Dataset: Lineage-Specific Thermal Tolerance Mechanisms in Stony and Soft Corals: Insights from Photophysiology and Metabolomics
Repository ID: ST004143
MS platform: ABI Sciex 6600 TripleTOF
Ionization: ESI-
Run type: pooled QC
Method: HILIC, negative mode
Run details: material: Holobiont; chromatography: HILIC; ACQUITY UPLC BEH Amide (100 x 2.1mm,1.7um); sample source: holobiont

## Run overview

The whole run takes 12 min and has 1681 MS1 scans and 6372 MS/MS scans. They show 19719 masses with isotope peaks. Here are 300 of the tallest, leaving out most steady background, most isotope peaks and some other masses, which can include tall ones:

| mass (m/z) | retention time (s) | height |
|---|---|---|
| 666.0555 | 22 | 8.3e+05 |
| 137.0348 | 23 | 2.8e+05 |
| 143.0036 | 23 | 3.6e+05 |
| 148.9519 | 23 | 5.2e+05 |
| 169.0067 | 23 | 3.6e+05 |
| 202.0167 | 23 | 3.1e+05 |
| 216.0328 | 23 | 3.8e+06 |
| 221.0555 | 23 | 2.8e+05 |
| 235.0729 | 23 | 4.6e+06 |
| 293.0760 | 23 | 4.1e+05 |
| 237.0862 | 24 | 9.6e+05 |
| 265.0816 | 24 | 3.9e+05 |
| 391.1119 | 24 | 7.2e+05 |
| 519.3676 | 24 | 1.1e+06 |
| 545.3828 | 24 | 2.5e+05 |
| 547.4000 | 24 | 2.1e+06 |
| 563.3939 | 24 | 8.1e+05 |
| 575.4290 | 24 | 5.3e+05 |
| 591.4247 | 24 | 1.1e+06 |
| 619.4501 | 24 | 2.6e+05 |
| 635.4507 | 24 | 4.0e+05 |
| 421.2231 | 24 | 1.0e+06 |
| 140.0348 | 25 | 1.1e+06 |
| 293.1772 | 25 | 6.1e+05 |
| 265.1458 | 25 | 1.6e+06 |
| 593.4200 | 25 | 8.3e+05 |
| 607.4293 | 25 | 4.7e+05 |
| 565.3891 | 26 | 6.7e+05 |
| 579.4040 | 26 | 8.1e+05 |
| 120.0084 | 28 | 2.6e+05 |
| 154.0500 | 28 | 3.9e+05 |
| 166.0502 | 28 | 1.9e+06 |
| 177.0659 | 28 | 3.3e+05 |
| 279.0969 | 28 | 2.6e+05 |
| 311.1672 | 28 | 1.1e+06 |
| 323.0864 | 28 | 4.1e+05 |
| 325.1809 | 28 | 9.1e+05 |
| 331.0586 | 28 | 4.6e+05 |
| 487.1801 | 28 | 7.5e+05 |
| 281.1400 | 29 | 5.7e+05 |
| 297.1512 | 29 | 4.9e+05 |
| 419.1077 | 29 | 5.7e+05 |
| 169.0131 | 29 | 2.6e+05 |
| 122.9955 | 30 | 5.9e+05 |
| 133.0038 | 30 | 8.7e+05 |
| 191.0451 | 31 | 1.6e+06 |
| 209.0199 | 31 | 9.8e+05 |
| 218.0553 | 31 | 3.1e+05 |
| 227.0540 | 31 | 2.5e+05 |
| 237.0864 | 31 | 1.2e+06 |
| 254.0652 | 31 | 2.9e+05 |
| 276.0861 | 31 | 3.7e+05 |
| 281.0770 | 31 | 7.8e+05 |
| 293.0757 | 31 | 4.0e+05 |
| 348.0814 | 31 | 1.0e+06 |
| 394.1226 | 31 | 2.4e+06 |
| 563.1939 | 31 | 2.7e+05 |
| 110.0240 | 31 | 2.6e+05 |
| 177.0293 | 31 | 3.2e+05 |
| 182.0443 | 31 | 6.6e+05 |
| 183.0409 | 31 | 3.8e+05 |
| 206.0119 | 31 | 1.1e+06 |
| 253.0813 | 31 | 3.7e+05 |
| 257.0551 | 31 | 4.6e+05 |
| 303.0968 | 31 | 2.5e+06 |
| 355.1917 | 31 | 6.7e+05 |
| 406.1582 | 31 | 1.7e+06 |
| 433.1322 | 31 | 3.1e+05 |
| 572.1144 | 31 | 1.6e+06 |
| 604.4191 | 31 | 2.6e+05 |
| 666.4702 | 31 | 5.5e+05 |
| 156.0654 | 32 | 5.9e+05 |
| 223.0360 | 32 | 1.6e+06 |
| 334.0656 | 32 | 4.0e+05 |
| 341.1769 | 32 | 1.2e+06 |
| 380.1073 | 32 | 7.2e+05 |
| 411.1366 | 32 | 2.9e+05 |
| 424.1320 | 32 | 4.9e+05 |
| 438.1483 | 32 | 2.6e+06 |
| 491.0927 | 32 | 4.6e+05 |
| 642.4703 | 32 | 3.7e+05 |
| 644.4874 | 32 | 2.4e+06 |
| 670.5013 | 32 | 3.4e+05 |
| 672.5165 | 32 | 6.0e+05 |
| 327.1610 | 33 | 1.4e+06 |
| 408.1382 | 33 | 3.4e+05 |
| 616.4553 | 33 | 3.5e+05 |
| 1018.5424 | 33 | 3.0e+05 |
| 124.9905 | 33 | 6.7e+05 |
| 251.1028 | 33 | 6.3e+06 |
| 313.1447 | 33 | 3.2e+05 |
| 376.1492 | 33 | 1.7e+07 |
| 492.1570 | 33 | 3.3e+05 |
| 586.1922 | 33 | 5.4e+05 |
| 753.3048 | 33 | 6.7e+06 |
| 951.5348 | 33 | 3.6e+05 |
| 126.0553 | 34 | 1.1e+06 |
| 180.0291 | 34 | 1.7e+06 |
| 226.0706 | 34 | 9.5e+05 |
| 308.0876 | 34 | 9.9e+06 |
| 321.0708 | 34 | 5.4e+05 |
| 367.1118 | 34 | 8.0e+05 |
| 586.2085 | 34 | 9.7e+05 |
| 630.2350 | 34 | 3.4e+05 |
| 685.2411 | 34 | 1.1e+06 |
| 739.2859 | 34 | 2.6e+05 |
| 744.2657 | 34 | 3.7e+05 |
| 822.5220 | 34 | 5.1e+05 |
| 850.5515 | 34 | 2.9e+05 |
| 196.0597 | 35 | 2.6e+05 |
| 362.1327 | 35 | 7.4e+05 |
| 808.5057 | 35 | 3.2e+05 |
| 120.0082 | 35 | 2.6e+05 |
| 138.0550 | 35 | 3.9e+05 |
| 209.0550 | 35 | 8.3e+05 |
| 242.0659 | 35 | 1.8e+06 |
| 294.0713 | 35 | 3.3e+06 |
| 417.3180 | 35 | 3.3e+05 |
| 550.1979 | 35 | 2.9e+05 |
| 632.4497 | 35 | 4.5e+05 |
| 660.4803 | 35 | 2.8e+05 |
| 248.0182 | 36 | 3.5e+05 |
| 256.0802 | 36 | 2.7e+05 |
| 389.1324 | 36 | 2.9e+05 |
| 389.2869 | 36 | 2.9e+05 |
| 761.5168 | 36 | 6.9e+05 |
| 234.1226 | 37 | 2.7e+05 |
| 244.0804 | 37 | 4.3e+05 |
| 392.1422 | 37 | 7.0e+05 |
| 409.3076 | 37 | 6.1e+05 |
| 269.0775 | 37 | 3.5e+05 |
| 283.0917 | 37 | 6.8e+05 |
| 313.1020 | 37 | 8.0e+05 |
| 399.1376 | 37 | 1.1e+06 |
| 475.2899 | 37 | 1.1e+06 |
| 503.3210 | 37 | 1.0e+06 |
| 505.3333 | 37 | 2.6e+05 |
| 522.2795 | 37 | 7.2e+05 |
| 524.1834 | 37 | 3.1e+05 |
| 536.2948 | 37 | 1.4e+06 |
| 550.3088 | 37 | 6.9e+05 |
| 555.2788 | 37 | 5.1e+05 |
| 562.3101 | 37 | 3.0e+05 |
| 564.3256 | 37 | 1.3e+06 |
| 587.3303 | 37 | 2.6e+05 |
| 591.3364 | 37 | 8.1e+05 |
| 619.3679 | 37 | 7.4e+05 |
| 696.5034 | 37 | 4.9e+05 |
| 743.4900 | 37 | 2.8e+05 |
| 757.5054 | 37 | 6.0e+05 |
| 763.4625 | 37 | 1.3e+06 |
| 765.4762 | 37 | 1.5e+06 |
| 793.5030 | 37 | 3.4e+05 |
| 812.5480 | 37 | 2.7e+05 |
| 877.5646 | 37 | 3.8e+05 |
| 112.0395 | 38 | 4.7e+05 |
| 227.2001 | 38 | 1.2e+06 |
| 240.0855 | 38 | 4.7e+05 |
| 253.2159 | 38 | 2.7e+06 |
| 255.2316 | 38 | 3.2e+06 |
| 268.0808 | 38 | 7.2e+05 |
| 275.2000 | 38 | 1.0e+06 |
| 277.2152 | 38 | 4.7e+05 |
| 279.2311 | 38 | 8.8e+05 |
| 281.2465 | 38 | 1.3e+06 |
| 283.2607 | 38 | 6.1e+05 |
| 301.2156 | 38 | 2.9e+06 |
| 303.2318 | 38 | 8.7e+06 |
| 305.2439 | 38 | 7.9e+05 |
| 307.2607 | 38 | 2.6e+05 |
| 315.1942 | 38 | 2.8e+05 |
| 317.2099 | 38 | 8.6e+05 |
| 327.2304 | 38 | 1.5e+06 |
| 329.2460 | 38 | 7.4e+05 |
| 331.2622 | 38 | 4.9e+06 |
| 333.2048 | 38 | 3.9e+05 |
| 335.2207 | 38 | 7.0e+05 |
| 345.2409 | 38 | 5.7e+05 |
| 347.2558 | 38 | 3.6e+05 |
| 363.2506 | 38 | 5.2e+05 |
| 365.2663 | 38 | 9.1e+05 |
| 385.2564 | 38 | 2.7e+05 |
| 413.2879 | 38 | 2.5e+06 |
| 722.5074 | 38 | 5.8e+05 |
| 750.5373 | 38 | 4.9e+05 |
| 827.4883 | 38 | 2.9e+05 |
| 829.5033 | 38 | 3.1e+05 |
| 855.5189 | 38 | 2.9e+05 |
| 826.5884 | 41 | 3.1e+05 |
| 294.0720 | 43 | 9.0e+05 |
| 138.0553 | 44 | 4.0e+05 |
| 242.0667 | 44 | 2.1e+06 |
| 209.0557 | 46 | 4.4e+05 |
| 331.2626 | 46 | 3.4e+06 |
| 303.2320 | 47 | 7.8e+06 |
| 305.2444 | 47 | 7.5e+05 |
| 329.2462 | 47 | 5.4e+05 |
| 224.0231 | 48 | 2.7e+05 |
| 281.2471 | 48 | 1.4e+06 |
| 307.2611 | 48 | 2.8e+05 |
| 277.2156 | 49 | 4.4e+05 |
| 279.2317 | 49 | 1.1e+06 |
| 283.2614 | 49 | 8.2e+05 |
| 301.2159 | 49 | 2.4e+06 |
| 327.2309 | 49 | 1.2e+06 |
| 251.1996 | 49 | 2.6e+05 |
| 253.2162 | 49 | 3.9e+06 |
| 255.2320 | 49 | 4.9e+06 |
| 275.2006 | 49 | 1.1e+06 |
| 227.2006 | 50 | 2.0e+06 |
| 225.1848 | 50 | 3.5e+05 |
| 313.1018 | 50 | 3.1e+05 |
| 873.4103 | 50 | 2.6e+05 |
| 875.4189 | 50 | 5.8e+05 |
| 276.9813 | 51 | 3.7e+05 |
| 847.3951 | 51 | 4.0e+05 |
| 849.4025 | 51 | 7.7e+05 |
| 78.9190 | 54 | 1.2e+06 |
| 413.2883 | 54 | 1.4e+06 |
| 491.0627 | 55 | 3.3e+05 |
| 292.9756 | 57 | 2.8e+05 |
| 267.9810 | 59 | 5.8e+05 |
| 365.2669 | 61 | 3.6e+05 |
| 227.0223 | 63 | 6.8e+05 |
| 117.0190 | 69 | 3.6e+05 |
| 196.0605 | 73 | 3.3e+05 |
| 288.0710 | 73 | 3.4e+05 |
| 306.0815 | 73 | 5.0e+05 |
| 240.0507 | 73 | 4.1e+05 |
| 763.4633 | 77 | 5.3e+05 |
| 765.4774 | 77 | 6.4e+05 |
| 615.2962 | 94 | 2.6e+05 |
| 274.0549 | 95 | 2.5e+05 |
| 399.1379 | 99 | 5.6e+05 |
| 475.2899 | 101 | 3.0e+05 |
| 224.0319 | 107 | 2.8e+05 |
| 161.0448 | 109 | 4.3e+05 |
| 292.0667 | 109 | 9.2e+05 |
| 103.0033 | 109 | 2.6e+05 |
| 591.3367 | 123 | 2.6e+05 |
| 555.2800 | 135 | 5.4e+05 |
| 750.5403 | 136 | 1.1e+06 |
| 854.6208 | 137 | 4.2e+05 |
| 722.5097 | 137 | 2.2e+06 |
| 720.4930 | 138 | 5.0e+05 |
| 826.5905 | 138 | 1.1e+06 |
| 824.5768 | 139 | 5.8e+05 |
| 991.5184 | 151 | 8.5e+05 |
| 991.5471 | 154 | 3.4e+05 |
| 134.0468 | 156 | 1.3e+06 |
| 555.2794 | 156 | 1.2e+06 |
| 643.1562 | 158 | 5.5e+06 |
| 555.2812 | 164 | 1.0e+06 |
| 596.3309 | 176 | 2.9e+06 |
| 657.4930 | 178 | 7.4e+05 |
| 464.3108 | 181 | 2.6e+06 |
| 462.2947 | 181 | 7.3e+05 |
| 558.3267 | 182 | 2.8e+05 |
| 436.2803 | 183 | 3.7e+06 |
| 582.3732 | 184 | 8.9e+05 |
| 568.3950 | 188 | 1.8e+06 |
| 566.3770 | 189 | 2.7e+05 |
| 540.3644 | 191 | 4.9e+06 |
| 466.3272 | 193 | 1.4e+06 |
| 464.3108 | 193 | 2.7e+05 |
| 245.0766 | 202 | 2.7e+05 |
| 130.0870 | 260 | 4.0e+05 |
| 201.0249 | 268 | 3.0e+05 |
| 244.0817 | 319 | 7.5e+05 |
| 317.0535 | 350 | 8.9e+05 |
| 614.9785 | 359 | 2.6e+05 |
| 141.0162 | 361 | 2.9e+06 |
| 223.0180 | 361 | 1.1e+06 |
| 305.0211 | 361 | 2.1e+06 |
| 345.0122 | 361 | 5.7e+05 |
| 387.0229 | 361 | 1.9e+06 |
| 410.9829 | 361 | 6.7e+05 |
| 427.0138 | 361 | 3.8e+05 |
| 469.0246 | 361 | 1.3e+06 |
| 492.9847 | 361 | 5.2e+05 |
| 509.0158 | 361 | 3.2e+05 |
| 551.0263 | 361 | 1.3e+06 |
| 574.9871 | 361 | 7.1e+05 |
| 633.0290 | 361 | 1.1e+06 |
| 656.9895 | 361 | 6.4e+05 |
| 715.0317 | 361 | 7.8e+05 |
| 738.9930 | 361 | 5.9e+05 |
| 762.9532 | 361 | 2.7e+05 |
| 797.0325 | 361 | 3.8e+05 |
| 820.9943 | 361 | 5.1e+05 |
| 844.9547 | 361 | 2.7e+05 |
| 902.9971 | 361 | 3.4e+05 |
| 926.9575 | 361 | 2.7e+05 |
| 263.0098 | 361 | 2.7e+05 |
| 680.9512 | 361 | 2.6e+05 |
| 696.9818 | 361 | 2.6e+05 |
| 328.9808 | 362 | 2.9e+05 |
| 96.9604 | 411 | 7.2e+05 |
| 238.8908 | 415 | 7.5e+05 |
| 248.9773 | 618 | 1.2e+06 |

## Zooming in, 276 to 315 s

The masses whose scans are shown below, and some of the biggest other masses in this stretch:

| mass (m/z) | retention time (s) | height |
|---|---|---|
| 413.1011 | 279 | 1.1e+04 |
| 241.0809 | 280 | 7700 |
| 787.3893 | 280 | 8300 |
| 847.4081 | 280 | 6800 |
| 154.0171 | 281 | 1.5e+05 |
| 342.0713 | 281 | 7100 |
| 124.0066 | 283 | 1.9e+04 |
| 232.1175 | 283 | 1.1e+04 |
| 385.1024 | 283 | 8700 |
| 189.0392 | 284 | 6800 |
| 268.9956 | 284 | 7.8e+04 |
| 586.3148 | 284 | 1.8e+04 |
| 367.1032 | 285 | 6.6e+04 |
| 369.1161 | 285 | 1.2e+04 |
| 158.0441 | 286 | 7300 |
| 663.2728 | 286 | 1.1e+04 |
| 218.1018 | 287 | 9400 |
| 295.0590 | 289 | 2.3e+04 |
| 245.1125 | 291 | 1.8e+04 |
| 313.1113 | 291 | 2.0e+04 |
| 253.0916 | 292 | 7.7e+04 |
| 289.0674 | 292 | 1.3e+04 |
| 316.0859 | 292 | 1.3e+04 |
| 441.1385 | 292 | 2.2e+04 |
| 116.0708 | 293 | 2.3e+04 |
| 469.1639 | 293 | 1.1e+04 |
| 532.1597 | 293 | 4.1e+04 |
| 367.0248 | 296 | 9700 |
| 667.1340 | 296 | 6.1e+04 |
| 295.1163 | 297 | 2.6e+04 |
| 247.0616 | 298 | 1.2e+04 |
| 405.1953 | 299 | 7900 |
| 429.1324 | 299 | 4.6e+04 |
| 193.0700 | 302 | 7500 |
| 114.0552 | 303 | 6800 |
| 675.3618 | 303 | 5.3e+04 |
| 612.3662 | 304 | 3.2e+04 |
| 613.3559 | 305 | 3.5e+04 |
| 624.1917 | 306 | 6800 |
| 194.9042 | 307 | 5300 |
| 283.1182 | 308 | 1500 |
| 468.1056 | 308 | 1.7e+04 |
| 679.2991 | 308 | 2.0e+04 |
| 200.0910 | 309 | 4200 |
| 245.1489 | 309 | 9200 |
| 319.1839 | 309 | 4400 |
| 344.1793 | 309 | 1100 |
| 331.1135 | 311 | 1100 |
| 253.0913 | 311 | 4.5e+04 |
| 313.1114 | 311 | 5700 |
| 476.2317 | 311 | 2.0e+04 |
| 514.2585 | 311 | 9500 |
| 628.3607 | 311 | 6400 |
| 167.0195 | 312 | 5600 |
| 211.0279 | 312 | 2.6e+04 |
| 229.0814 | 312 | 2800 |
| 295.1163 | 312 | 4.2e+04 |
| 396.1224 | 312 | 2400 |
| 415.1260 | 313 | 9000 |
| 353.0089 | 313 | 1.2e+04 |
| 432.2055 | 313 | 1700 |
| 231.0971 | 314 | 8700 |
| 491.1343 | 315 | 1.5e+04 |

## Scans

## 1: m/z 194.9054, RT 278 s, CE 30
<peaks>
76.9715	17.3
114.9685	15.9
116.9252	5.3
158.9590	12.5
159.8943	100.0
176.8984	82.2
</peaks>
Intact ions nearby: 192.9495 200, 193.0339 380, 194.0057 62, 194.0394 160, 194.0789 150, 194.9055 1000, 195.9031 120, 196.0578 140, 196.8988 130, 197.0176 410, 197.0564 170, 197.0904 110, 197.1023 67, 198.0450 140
Reads as inorganic or metal-containing ion.

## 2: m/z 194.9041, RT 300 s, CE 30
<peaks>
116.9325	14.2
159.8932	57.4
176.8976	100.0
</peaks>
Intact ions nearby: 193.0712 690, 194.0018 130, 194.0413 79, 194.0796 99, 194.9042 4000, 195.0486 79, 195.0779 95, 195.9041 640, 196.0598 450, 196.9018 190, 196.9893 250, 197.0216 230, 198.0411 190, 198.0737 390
Reads as inorganic or metal-containing ion.

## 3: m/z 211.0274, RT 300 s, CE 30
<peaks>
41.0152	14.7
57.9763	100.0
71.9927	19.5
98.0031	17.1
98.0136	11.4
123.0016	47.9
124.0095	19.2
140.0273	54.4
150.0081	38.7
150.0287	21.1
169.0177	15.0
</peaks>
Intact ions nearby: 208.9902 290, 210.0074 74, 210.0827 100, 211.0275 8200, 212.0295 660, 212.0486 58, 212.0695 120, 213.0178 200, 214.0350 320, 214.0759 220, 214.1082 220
C7H7N4O2S-; most likely C7H8N4O2S as [M-H]-. No structure assigned.
Annotated peaks:
  57.9763 CNS-
  71.9927 C2H2NS-
  123.0016 C5H3N2S- (loss of C2H4N2O2)
  140.0273 C5H6N3S- (loss of C2HNO2)
  169.0177 C5H5N4OS- (loss of C2H2O)

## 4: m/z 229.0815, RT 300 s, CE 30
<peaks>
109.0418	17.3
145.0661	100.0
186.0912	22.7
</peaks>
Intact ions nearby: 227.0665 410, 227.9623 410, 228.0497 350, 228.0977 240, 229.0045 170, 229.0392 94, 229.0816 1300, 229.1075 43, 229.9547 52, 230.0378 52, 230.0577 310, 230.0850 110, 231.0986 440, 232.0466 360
The ion is C9H13N2O5-. A better scan would help confirm this. Some main peaks are unassigned, so the spectrum may be mixed.

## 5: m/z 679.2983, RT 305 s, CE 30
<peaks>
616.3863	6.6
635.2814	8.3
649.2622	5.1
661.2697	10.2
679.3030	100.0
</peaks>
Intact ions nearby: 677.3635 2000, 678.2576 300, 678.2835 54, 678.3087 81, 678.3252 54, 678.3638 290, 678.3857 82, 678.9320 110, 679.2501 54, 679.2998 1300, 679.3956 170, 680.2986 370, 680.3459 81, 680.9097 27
C40H43N2O8-; most likely C40H44N2O8 as [M-H]-. No structure assigned. A better scan would help confirm this.
Chance of each structure for C40H44N2O8 [M-H]-:
  O=C1CCC2(O)C3Cc4cc(-c5cc6c7c(c5O)OC5C(=O)CCC8(O)C(C6)N(CC6CC6)CCC758)c(O)c5c4C2(CCN3CC2CC2)C1O5, p=0.36
  not listed, p=0.64
Annotated peaks:
  635.2814 C38H39N2O7- (loss of C2H4O)
  649.2622 C38H37N2O8- (loss of C2H6)
  679.3030 precursor

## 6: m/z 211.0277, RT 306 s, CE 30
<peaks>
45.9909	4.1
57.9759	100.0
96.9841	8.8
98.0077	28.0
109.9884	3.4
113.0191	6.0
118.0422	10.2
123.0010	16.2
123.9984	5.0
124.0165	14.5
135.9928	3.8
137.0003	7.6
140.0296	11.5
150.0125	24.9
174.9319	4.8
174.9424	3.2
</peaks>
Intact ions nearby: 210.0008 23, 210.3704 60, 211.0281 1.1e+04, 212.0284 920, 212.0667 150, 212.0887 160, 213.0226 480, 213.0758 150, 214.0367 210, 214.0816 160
C7H7N4O2S-; most likely C7H8N4O2S as [M-H]-. No structure assigned.
Annotated peaks:
  57.9759 CNS-
  98.0077 C4H4NS-
  113.0191 C4H5N2S- (loss of C3H2N2O2)
  118.0422 C6H4N3- (loss of CH3NO2S)
  123.0010 C5H3N2S- (loss of C2H4N2O2)
  123.9984 C4H2N3S- (loss of C3H5NO2)
  140.0296 C5H6N3S- (loss of C2HNO2)
  150.0125 C6H4N3S- (loss of CH3NO2)

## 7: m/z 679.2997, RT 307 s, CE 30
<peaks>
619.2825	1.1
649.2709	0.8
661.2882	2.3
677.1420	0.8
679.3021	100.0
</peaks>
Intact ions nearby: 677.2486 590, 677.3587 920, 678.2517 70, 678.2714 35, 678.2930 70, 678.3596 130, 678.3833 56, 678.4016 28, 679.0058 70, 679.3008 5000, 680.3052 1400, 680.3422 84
Best ion formula, uncertain: C40H43N2O8-. A better scan would help confirm this.
Annotated peaks:
  619.2825 C38H39N2O6- (loss of C2H4O2)
  661.2882 C40H41N2O7- (loss of H2O)
  679.3021 precursor

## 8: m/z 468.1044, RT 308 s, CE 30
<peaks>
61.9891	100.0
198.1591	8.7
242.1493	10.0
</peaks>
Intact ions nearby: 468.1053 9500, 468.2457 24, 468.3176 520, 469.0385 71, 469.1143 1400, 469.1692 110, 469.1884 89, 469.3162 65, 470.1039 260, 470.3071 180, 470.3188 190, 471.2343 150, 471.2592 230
Formula candidates: C23H22N3O4S2-, score 0.12. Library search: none.

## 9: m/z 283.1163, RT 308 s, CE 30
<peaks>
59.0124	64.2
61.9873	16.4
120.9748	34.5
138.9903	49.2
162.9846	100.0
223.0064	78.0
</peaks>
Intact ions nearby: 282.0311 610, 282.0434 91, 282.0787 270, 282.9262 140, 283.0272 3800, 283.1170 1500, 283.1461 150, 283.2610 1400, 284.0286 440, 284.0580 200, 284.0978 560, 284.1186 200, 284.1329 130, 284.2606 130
Best ion formula, uncertain: C14H19O6-. A better scan would help confirm this. Some main peaks are unassigned, so the spectrum may be mixed. The spectrum may be mixed.

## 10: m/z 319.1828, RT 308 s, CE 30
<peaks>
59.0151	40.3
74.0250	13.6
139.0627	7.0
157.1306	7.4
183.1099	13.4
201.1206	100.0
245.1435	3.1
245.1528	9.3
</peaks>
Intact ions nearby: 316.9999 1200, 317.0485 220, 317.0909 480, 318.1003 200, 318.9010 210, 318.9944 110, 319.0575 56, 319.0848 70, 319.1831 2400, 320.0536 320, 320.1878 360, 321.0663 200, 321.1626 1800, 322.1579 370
Fragments with one fitting formula: 74.0250 C2H4NO2-, 59.0151 C2H3O2-. No formula scored well. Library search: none.

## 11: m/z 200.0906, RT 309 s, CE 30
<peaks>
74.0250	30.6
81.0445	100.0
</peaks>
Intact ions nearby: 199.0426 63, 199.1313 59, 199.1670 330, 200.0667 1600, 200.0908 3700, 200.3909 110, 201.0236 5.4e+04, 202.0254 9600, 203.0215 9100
Best ion formula, uncertain: C9H14NO4-. A better scan would help confirm this.

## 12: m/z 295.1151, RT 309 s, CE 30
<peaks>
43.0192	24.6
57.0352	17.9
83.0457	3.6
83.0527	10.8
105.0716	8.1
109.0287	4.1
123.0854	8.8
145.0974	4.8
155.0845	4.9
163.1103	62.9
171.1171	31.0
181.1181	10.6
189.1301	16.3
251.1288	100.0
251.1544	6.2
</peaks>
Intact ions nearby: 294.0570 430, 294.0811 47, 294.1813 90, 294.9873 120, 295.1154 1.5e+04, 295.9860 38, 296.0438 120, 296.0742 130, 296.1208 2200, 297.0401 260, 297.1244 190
Best ion formula, uncertain: C15H19O6-. A better scan would help confirm this.
Chance of each structure for C15H20O6 [M-H]-:
  3-methyl-5-oxo-5-(3,4,5-trimethoxyphenyl)pentanoic acid, COc1cc(C(=O)CC(C)CC(=O)O)cc(OC)c1OC, p=0.13
  3,5-bis(carboxymethyl)adamantane-1-carboxylic acid, O=C(O)CC12CC3CC(CC(=O)O)(C1)CC(C(=O)O)(C3)C2, p=0.03
  not listed, p=0.84
Annotated peaks:
  43.0192 C2H3O-
  57.0352 C3H5O-
  105.0716 C8H9-
  109.0287 C6H5O2-
  155.0845 C12H11-
  171.1171 C13H15-
  189.1301 C13H17O-
  251.1288 C14H19O4- (loss of CO2)

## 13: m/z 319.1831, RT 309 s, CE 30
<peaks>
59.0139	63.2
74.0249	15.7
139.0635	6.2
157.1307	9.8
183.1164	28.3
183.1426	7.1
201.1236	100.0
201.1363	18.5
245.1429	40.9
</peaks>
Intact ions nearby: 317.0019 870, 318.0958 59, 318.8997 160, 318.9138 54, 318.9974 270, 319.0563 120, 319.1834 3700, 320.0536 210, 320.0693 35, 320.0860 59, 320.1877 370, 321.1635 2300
Fragments with one fitting formula: 74.0249 C2H4NO2-, 59.0139 C2H3O2-. Commonly read as 74.0249 (glycinate), though other structures fit. No formula scored well. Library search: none.

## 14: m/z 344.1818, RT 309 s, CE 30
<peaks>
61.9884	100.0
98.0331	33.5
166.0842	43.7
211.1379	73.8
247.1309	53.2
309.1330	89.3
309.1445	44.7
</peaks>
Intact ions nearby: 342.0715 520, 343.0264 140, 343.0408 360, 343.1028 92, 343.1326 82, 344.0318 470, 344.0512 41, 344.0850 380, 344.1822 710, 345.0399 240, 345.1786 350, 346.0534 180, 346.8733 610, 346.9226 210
The ion is C15H26N3O6-. A better scan would help confirm this. The spectrum may be mixed.
Annotated peaks:
  247.1309 C10H19N2O5- (loss of C5H7NO)
  309.1445 C15H21N2O5- (loss of H2O + NH3)

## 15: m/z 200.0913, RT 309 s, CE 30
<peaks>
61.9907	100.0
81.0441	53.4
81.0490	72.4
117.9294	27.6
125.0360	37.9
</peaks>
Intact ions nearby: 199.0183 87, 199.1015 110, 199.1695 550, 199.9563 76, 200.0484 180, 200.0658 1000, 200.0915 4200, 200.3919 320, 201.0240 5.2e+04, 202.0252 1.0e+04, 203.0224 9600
Best ion formula, uncertain: C9H14NO4-. A better scan would help confirm this. Some main peaks are unassigned, so the spectrum may be mixed.

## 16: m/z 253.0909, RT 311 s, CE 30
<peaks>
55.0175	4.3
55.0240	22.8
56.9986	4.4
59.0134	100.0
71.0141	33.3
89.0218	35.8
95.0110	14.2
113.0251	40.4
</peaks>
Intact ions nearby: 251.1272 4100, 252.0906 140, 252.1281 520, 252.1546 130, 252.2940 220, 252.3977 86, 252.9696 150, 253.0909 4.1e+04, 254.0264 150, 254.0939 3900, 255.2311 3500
The ion is C9H17O8-. A better scan would help confirm this.
Chance of each structure:
  2-(alpha-galactosyl)glycerol, OCC(CO)OC1OC(CO)C(O)C(O)C1O as [M-H]-, p=0.22
  OCC(O)COC1OC(CO)C(O)C(O)C1O as [M-H]-, p=0.15
  Eleutheroside C, CCOC1OC(CO)C(O)C(O)C1O as [M+HCOO]-, p=0.03
  not listed, p=0.60
Annotated peaks:
  55.0175 C3H3O-
  56.9986 C2HO2-
  59.0134 C2H3O2-
  71.0141 C3H3O2-
  113.0251 C5H5O3-

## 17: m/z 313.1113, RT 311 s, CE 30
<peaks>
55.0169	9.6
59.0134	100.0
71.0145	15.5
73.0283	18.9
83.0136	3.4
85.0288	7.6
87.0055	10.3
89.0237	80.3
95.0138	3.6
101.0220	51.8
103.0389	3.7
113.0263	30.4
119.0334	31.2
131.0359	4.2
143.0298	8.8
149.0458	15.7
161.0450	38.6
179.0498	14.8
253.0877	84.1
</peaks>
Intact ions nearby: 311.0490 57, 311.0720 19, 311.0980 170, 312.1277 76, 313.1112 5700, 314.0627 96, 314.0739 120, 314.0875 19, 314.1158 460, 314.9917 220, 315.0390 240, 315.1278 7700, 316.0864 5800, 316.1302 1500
C11H21O10-; most likely C9H18O8 as [M+CH3COO]-. No structure assigned.
Chance of each structure for C9H18O8 [M+CH3COO]-:
  OCC(O)COC1OC(CO)C(O)C(O)C1O, p=0.27
  2-(alpha-galactosyl)glycerol, OCC(CO)OC1OC(CO)C(O)C(O)C1O, p=0.12
  3-(2,3-dihydroxypropoxy)-6-(hydroxymethyl)oxane-2,4,5-triol, OCC(O)COC1C(O)OC(CO)C(O)C1O, p=0.07
  6-(2,3-dihydroxypropoxymethyl)oxane-2,3,4,5-tetrol, OCC(O)COCC1OC(O)C(O)C(O)C1O, p=0.04
  CC(O)(CO)OC1OC(CO)C(O)C(O)C1O, p=0.03
  not listed, p=0.47
Annotated peaks:
  55.0169 C3H3O-
  59.0134 C2H3O2-
  71.0145 C3H3O2-
  73.0283 C3H5O2-
  85.0288 C4H5O2-
  89.0237 C3H5O3-
  119.0334 C4H7O4-
  131.0359 C5H7O4-
  149.0458 C5H9O5-
  161.0450 C6H9O5-

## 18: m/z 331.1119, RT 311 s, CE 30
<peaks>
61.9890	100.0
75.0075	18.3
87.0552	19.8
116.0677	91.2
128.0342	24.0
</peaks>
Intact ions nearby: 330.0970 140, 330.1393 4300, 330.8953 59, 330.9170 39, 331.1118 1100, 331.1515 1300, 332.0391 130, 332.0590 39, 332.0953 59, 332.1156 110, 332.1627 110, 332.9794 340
Fragments with one fitting formula: 87.0552 C3H7N2O-, 75.0075 C2H3O3-. Formula candidates: C17H19N2O3S-, score 0.48. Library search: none. The spectrum may be mixed.

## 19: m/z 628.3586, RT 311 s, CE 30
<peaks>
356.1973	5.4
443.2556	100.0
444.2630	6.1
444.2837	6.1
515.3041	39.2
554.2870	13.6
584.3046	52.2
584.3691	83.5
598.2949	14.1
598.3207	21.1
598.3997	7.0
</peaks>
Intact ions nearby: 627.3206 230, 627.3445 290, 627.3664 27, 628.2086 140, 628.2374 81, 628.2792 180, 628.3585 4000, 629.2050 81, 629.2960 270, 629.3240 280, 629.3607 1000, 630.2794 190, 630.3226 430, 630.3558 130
Losses from the precursor: CO2 to 584.3691. Formula candidates: C32H55NO9P-, score 0.53. The first would be C32H56NO9P as [M-H]-. If C32H55NO9P-: fragments: 598.3207 C30H49NO9P-, 584.3691 C31H55NO7P-, 584.3046 C29H47NO9P-, 554.2870 C28H45NO8P-, 443.2556 C23H40O6P-, 356.1973 C18H31NO4P-. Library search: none.

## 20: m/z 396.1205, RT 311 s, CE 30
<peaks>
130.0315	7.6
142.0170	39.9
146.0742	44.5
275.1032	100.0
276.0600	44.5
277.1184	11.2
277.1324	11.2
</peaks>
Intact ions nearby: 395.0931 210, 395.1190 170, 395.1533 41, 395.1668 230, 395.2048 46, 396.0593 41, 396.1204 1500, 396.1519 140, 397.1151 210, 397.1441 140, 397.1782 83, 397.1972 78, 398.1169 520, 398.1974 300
Formula candidates: C18H23NO7P-, score 0.40; C17H22N3O6S-, score 0.15; C20H18N3O6-, score 0.11. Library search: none.

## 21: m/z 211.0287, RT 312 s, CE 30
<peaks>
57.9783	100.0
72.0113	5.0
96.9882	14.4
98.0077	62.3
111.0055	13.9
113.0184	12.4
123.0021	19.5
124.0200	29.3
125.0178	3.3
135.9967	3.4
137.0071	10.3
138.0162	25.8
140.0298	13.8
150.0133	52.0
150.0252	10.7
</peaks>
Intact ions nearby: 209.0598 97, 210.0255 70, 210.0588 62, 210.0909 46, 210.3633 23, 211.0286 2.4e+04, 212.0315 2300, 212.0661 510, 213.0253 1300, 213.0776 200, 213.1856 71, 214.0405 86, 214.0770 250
C7H7N4O2S-; most likely C7H8N4O2S as [M-H]-. No structure assigned.
Annotated peaks:
  96.9882 C3HN2S-
  98.0077 C4H4NS-
  113.0184 C4H5N2S- (loss of C3H2N2O2)
  123.0021 C5H3N2S- (loss of C2H4N2O2)
  140.0298 C5H6N3S- (loss of C2HNO2)
  150.0133 C6H4N3S- (loss of CH3NO2)

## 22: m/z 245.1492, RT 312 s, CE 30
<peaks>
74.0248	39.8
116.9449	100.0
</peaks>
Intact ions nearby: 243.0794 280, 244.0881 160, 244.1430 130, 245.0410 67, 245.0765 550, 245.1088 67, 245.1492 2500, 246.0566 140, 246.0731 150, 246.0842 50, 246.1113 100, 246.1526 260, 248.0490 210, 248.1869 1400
Best ion formula, uncertain: C11H21N2O4-. Some main peaks are unassigned, so the spectrum may be mixed.

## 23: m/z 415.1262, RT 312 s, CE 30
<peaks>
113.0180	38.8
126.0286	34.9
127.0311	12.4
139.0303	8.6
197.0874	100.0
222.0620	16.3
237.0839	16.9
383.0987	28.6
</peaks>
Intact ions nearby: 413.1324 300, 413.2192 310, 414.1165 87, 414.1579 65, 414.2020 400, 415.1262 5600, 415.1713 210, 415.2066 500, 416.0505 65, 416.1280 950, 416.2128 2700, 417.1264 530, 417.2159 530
Losses from the precursor: CH4O to 383.0987. Formula candidates: C16H23N4O7S-, score 0.09. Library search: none.

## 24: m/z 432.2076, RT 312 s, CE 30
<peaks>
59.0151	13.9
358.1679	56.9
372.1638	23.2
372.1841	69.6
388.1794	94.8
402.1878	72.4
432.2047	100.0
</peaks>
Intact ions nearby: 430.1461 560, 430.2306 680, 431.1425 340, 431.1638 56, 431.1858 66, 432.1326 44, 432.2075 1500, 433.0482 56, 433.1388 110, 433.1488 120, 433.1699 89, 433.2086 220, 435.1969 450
Losses from the precursor: C2H4O2 to 372.1841. Fragments with one fitting formula: 59.0151 C2H3O2-. No formula scored well. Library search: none.

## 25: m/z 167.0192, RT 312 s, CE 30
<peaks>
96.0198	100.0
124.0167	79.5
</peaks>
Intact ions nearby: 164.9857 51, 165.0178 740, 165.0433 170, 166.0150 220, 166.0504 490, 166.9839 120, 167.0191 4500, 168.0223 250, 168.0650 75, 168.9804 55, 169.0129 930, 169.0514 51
[M-H]- of C5H4N4O3, probably Uric acid, O=c1[nH]c(=O)c2[nH]c(O)nc2[nH]1. A better scan would help confirm this.
Chance of each structure for C5H4N4O3 [M-H]-:
  Uric acid, O=c1[nH]c(=O)c2[nH]c(O)nc2[nH]1, p=0.71
  2-(1,2,4-oxadiazol-5-yl)imidazolidine-4,5-dione, O=C1NC(c2ncno2)NC1=O, p=0.04
  not listed, p=0.25
Annotated peaks:
  96.0198 C3H2N3O- (loss of C2HNO2)
  124.0167 C4H2N3O2- (loss of HNCO)

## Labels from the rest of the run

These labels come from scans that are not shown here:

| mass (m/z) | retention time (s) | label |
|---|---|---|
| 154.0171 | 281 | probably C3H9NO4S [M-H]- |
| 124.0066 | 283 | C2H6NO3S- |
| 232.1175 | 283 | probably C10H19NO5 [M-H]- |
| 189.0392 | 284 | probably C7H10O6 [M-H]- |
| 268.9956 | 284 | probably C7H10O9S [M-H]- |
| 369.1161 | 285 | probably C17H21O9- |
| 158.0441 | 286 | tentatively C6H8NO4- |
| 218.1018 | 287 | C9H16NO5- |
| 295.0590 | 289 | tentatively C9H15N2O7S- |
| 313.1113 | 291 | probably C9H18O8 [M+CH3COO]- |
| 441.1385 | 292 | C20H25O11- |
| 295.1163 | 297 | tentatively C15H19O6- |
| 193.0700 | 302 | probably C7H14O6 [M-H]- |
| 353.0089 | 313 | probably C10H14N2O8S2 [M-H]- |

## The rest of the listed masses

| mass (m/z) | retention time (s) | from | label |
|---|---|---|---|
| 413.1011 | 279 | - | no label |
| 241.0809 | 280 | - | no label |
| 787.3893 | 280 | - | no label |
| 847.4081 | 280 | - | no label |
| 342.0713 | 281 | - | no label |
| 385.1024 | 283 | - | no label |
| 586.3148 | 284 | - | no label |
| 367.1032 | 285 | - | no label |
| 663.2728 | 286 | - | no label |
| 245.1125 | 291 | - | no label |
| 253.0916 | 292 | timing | probably [M-H]- of the molecule that gives 313.1113 (C9H18O8) |
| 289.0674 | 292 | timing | probably [M+Cl]- of the molecule that gives 313.1113 (C9H18O8) |
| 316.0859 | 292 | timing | probably [M+NO3]- of the molecule that gives 313.1113 (C9H18O8) |
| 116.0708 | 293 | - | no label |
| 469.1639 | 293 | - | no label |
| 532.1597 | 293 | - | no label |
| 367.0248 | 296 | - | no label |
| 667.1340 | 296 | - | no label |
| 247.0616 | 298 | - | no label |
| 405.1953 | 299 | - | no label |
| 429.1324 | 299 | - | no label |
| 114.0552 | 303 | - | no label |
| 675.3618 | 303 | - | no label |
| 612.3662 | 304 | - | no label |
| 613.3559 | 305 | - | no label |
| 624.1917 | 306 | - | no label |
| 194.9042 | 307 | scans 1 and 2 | probably an inorganic or metal-containing ion |
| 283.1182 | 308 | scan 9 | tentatively C14H19O6- (the spectrum may be mixed) |
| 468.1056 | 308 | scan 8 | no label |
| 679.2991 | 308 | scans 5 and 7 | probably C40H44N2O8 [M-H]- |
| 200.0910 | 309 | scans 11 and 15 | tentatively C9H14NO4- |
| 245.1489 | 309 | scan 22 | tentatively C11H21N2O4- (the spectrum may be mixed) |
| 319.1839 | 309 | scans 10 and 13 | no label |
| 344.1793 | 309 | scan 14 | probably C15H26N3O6- (the spectrum may be mixed) |
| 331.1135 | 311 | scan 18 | no label |
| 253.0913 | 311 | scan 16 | probably C9H17O8- |
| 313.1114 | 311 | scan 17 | probably C9H18O8 [M+CH3COO]- |
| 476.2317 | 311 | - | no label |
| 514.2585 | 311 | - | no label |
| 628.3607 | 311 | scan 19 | no label |
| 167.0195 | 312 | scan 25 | likely Uric acid, C5H4N4O3 [M-H]- |
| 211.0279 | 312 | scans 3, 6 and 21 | probably C7H8N4O2S [M-H]- |
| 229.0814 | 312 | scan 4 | probably C9H13N2O5- (the spectrum may be mixed) |
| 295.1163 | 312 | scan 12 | tentatively C15H19O6- |
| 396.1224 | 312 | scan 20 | no label |
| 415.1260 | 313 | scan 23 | no label |
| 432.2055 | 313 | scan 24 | no label |
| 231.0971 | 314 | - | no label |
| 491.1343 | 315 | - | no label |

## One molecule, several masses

- At 291 s, 4 masses probably come from one molecule, C9H18O8: 313.1113 [M+CH3COO]-, 253.0916 [M-H]-, 289.0674 [M+Cl]- and 316.0859 [M+NO3]-.